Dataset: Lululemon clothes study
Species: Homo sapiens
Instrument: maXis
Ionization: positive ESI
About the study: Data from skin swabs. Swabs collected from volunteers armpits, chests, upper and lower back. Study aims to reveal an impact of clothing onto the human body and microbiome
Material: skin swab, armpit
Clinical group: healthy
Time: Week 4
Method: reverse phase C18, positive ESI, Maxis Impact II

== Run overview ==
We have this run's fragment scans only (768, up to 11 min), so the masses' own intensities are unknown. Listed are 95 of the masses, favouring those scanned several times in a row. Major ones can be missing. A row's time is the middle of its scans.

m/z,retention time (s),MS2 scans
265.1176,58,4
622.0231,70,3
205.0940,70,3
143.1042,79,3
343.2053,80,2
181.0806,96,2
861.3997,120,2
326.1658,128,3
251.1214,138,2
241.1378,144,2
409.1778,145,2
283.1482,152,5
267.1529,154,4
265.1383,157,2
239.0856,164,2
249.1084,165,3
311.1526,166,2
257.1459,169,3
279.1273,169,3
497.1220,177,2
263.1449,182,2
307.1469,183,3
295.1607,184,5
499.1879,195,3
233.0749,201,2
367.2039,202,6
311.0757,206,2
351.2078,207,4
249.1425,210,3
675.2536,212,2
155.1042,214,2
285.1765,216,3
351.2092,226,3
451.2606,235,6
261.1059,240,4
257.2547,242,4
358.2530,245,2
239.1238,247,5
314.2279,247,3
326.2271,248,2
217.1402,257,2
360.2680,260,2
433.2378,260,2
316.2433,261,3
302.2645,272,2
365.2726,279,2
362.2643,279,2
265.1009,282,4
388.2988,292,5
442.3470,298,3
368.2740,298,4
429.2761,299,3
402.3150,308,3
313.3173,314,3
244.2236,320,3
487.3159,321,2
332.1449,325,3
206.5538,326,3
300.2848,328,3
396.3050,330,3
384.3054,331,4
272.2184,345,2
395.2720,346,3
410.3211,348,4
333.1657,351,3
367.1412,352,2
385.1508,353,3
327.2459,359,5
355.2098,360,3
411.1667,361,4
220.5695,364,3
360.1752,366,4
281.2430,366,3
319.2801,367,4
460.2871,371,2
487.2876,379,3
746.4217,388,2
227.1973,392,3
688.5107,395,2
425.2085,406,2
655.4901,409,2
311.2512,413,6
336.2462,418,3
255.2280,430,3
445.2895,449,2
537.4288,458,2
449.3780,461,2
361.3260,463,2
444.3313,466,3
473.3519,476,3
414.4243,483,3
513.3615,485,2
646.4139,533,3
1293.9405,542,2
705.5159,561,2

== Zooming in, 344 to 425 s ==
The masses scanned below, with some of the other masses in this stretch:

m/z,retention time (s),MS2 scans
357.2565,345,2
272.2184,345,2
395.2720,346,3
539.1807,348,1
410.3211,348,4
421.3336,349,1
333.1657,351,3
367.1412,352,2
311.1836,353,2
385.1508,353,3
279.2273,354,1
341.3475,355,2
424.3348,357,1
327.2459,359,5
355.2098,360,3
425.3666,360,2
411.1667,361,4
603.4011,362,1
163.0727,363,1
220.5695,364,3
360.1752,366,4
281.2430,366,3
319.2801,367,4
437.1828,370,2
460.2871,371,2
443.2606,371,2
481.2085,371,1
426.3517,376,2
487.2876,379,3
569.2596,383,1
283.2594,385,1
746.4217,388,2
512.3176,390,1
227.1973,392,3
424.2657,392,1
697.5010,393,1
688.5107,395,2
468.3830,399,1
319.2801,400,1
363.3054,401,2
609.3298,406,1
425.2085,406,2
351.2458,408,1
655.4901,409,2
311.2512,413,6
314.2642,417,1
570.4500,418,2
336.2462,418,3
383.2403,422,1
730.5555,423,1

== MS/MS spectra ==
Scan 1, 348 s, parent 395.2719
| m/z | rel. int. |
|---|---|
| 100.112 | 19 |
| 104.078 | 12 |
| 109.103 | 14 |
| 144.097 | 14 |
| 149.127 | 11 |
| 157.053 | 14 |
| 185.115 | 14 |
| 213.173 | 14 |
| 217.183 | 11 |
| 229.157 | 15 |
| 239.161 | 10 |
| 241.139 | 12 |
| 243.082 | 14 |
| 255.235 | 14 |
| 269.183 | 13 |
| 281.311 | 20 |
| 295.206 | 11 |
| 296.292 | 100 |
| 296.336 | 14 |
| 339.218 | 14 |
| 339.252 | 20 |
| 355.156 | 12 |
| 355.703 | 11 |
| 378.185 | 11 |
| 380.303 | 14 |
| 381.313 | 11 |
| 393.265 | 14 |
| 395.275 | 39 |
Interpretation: Small ions: 149.127 C6H17N2O2+, 109.103 C8H13+, 100.112 C6H14N+. Ranked ion formulas (unconfirmed): C22H39N2O2S+ 0.10.

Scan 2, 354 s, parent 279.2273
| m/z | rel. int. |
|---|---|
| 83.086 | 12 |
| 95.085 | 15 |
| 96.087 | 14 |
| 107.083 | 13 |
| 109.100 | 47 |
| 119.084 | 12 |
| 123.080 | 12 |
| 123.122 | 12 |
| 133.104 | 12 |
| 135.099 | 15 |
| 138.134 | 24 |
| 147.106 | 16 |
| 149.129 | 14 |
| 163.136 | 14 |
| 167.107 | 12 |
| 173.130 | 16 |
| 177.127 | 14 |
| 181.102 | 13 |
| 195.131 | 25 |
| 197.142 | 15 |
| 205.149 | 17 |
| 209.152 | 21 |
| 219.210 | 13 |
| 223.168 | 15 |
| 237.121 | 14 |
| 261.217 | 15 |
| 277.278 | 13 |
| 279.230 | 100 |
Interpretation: Precursor loses H2O to 261.217. Small ions: 83.086 C6H11+.

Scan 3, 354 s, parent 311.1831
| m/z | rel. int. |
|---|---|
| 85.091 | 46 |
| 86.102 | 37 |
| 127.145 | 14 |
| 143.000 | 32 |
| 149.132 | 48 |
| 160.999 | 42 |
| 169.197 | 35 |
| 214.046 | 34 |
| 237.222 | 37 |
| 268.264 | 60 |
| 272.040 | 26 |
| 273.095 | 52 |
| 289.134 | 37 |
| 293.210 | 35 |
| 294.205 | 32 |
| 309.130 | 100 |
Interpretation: Precursor loses C6H10O5 to 149.132. Small ions: 169.197 C12H25+.

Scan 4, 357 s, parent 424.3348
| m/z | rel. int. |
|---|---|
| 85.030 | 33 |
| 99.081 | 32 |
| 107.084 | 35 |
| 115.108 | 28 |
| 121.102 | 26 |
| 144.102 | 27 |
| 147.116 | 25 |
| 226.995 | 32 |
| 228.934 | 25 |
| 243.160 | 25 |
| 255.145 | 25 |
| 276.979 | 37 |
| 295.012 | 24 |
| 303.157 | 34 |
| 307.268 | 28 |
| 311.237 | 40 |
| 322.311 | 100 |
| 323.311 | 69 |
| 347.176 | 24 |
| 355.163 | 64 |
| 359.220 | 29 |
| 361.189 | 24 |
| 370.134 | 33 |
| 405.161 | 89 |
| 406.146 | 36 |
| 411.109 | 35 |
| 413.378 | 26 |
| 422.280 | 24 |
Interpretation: Small ions: 121.102 C9H13+, 85.030 C4H5O2+.

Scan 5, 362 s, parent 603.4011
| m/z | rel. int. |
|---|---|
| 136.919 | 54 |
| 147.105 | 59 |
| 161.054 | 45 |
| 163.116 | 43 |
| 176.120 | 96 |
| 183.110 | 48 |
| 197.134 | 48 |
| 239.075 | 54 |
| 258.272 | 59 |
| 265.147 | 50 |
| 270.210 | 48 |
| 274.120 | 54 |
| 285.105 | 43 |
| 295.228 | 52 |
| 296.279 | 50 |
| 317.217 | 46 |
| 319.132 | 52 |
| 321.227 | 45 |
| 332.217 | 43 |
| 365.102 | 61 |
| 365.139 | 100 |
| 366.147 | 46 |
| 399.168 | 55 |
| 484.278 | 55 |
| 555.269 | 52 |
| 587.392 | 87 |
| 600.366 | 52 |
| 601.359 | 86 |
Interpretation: Ion formula probably C30H60NaO10+. This ion alone may not settle the call.

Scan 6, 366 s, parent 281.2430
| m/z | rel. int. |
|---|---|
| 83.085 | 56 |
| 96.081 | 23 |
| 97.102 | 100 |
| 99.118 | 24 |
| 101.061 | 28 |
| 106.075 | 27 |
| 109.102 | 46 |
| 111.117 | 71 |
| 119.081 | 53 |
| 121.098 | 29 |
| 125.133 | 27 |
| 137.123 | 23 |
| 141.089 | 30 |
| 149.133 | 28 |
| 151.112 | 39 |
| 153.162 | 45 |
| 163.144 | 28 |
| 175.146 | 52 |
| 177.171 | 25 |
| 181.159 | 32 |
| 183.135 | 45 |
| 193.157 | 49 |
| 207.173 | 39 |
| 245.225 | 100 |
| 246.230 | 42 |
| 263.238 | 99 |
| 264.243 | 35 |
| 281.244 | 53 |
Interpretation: Small ions: 153.162 C11H21+.

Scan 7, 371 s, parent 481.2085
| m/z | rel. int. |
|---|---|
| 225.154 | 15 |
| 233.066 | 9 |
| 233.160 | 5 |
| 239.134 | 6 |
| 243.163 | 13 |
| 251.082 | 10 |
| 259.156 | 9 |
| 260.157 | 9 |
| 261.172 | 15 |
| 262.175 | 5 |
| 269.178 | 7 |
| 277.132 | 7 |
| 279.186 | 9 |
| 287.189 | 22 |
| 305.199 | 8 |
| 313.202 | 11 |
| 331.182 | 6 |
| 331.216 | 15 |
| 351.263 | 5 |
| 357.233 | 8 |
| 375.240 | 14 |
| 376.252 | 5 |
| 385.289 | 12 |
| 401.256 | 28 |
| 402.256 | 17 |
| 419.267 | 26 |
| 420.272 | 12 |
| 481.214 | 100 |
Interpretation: Precursor loses SO3 to 401.256.

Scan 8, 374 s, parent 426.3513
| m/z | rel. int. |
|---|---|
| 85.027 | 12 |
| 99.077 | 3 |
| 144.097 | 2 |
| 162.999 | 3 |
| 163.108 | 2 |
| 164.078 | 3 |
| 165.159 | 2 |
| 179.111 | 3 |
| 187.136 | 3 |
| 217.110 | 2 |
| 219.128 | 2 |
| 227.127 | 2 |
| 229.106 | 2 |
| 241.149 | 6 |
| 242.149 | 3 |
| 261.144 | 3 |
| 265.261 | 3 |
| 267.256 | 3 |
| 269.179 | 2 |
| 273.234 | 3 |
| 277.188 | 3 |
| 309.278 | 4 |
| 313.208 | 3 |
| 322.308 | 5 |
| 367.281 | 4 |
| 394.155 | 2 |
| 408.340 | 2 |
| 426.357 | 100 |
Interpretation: Precursor loses H2O to 408.340, C3H9N to 367.281.

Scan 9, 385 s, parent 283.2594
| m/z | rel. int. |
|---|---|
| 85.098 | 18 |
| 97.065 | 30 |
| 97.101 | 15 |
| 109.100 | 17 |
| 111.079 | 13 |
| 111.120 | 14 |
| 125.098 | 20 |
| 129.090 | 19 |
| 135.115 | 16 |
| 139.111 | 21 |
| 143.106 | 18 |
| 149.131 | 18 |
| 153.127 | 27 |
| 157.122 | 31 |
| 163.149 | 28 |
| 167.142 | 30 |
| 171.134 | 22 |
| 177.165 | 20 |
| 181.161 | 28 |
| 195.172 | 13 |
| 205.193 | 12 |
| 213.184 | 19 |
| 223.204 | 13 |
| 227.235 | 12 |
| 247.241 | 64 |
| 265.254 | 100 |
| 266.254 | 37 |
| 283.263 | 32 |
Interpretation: Composition C18H35O2+; not identified further. A better scan would help confirm this.
Fragment ions: m/z 283.263 precursor; m/z 265.254 C18H33O+ loss of H2O; m/z 247.241 C18H31+ loss of 2 H2O; m/z 227.235 C15H31O+ loss of C3H4O; m/z 223.204 C15H27O+ loss of C3H8O; m/z 213.184 C13H25O2+ loss of C5H10; m/z 205.193 C15H25+; m/z 195.172 C13H23O+ loss of C5H12O; m/z 181.161 C12H21O+; m/z 167.142 C11H19O+; m/z 157.122 C9H17O2+; m/z 153.127 C10H17O+; m/z 149.131 C11H17+; m/z 143.106 C8H15O2+; m/z 139.111 C9H15O+; m/z 135.115 C10H15+; m/z 129.090 C7H13O2+; m/z 125.098 C8H13O+; m/z 111.079 C7H11O+; m/z 109.100 C8H13+; m/z 97.101 C7H13+; m/z 97.065 C6H9O+

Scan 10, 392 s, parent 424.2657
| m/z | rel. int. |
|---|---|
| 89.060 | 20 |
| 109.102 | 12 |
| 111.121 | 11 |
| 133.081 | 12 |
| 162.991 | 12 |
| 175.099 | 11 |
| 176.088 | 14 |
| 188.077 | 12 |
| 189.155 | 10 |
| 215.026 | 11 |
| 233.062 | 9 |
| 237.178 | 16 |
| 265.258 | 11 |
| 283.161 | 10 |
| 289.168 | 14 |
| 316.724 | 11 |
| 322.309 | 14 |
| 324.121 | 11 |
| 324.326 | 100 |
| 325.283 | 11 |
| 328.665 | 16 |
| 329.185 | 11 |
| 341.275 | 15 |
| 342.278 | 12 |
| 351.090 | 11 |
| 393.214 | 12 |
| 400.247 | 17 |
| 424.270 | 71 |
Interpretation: Small ions: 109.102 C8H13+, 89.060 C4H9O2+. Often a marker: 89.060 (polyethylene glycol unit); isomers are possible.

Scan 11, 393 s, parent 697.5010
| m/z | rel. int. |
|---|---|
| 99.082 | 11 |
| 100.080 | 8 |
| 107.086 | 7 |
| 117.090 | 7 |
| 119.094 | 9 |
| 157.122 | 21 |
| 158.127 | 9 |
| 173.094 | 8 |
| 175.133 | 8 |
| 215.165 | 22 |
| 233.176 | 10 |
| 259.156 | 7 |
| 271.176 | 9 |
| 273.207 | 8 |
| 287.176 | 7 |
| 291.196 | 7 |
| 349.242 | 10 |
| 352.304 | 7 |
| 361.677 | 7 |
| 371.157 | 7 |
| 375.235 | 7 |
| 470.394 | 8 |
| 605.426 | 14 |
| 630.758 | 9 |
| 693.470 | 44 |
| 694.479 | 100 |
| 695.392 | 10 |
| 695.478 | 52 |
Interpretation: Ion formula probably C36H73O12+. A better scan would help confirm this.

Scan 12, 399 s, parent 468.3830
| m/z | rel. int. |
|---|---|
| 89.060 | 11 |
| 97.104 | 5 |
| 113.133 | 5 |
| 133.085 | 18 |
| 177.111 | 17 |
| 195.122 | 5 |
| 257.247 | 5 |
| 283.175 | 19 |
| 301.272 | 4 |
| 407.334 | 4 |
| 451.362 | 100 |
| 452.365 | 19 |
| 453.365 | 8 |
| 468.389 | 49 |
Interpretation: [M+NH4]+ of C24H50O7; a weak lead is Hexaethylene glycol monododecyl ether, CCCCCCCCCCCCOCCOCCOCCOCCOCCOCCO or something close to it. Class: Organooxygen compounds.
Fragment ions: m/z 468.389 precursor; m/z 451.362 C24H51O7+ loss of NH3; m/z 407.334 C22H47O6+ loss of C2H7NO; m/z 283.175 C12H27O7+; m/z 257.247 C16H33O2+; m/z 195.122 C8H19O5+; m/z 113.133 C8H17+

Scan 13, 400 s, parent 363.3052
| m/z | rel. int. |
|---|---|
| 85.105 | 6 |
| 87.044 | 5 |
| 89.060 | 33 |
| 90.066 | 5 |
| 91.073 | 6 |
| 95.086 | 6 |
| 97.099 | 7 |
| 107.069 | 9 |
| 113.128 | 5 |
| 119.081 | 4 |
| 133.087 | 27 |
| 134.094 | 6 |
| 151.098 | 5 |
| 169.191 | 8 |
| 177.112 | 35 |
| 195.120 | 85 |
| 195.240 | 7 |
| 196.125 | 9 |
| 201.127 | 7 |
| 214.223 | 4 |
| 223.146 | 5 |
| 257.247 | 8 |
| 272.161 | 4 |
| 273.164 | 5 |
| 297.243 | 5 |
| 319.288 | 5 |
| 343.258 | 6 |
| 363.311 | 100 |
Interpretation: Ion C20H43O5+, likely [M+H]+ of C20H42O5; structure open.
Fragment ions: m/z 363.311 precursor; m/z 319.288 C18H39O4+ loss of C2H4O; m/z 297.243 C18H33O3+; m/z 257.247 C16H33O2+; m/z 151.098 C6H15O4+; m/z 107.069 C4H11O3+; m/z 95.086 C7H11+; m/z 87.044 C4H7O2+

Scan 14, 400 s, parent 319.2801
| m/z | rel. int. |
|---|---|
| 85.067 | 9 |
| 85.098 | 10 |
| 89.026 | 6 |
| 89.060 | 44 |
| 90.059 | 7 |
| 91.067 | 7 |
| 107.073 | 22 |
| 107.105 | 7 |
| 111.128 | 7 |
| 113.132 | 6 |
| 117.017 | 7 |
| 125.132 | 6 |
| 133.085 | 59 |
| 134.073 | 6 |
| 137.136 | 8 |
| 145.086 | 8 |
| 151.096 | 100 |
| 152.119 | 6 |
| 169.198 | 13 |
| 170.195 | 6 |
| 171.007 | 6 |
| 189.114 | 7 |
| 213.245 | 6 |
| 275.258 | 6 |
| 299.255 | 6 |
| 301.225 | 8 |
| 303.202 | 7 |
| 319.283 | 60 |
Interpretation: Ion C18H39O4+, likely [M+H]+ of C18H38O4; structure open. A better scan would help confirm this.
Fragment ions: m/z 319.283 precursor; m/z 275.258 C16H35O3+ loss of C2H4O; m/z 151.096 C6H15O4+; m/z 145.086 C7H13O3+; m/z 125.132 C9H17+; m/z 113.132 C8H17+
Candidates for C18H38O4 [M+H]+, with the chance of each: Triethylene Glycol Monododecyl Ether, CCCCCCCCCCCCOCCOCCOCCO, p=0.13; not listed, p=0.87

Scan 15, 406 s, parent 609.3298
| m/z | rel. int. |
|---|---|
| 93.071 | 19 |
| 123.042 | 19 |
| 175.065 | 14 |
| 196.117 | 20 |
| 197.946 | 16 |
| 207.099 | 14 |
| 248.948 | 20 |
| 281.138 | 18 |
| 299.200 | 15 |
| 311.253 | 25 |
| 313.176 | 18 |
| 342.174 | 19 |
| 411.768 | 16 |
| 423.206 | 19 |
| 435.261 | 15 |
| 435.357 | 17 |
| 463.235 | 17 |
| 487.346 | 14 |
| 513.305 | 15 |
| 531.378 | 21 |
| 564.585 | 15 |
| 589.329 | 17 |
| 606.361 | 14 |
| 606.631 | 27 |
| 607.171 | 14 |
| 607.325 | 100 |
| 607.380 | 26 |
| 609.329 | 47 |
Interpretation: Precursor loses HF to 589.329. Small ions: 93.071 C7H9+.

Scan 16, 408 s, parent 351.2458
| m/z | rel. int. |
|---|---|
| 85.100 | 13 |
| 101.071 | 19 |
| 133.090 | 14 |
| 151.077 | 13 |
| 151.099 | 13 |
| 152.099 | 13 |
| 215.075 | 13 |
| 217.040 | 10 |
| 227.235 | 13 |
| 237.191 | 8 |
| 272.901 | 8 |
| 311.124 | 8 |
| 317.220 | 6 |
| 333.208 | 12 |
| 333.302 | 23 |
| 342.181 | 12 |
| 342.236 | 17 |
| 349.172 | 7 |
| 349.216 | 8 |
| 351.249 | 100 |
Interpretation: Composition C19H36NaO4+; not identified further. This ion alone may not settle the call.

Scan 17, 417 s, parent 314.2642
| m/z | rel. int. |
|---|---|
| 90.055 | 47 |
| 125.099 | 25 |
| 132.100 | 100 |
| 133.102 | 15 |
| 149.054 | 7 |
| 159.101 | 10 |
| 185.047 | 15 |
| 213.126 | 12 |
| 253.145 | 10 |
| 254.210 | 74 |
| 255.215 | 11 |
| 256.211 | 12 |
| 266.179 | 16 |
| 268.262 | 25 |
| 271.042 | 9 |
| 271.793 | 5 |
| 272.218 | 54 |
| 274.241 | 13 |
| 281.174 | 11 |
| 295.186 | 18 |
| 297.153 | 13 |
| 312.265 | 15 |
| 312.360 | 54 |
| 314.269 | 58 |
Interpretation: Precursor loses C3H6 to 272.218. Small ions: 90.055 C3H8NO2+.

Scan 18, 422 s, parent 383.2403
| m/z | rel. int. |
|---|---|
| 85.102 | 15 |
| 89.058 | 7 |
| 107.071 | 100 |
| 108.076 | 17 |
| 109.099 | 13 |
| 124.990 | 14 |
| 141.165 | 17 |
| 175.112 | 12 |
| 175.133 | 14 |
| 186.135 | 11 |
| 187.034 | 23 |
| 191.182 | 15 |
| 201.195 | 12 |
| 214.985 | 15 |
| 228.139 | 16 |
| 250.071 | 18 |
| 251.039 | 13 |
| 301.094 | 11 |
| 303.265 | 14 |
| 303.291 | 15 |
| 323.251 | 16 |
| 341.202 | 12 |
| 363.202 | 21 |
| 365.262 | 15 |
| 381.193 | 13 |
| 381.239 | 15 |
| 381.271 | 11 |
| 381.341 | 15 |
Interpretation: Small ions: 141.165 C10H21+, 89.058 C4H9O2+, 85.102 C6H13+.

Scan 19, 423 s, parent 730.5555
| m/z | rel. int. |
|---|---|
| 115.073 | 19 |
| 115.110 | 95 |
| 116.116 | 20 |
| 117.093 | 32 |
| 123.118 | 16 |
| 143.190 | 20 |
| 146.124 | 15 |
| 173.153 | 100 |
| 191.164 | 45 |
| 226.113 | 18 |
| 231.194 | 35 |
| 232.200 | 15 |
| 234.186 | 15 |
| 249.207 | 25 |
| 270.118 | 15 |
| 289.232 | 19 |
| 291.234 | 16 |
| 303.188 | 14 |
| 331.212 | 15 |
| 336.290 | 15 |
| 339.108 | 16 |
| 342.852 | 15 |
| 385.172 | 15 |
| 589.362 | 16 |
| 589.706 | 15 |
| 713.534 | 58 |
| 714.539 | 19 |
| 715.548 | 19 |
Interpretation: Precursor loses NH3 to 713.534. Small ions: 123.118 C9H15+.

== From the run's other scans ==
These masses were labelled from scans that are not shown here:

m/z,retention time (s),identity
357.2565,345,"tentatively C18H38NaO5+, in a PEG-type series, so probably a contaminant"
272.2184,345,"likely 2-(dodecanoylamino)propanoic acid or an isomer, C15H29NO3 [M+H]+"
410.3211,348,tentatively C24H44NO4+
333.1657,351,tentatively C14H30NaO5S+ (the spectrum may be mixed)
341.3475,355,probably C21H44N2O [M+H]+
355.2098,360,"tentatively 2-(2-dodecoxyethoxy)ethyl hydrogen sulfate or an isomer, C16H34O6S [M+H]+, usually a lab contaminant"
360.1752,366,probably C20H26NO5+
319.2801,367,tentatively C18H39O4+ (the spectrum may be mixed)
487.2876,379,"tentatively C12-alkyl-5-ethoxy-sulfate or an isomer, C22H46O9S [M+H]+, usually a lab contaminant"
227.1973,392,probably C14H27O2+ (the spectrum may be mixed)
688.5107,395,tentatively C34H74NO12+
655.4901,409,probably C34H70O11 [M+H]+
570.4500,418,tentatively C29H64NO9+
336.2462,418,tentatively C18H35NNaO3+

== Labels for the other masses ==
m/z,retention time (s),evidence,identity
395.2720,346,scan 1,unknown
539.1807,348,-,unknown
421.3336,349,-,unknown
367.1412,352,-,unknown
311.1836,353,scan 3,unknown
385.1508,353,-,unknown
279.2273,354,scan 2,unknown
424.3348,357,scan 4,unknown
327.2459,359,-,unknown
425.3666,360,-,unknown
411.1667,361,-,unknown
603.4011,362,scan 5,tentatively C30H60NaO10+
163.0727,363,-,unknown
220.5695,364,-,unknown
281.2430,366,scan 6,unknown
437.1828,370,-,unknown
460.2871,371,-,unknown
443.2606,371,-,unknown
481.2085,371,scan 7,unknown
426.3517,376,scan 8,unknown
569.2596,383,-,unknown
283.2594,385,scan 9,probably C18H35O2+
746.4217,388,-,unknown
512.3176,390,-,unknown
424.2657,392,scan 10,unknown
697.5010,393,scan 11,tentatively C36H73O12+
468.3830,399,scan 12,"tentatively Hexaethylene glycol monododecyl ether or an isomer, C24H50O7 [M+NH4]+, usually a lab contaminant"
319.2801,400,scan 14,probably C18H38O4 [M+H]+
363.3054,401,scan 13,probably C20H42O5 [M+H]+
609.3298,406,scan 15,unknown
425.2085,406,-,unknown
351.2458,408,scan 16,probably C19H36NaO4+
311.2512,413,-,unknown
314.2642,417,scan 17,unknown
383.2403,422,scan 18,unknown
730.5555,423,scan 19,unknown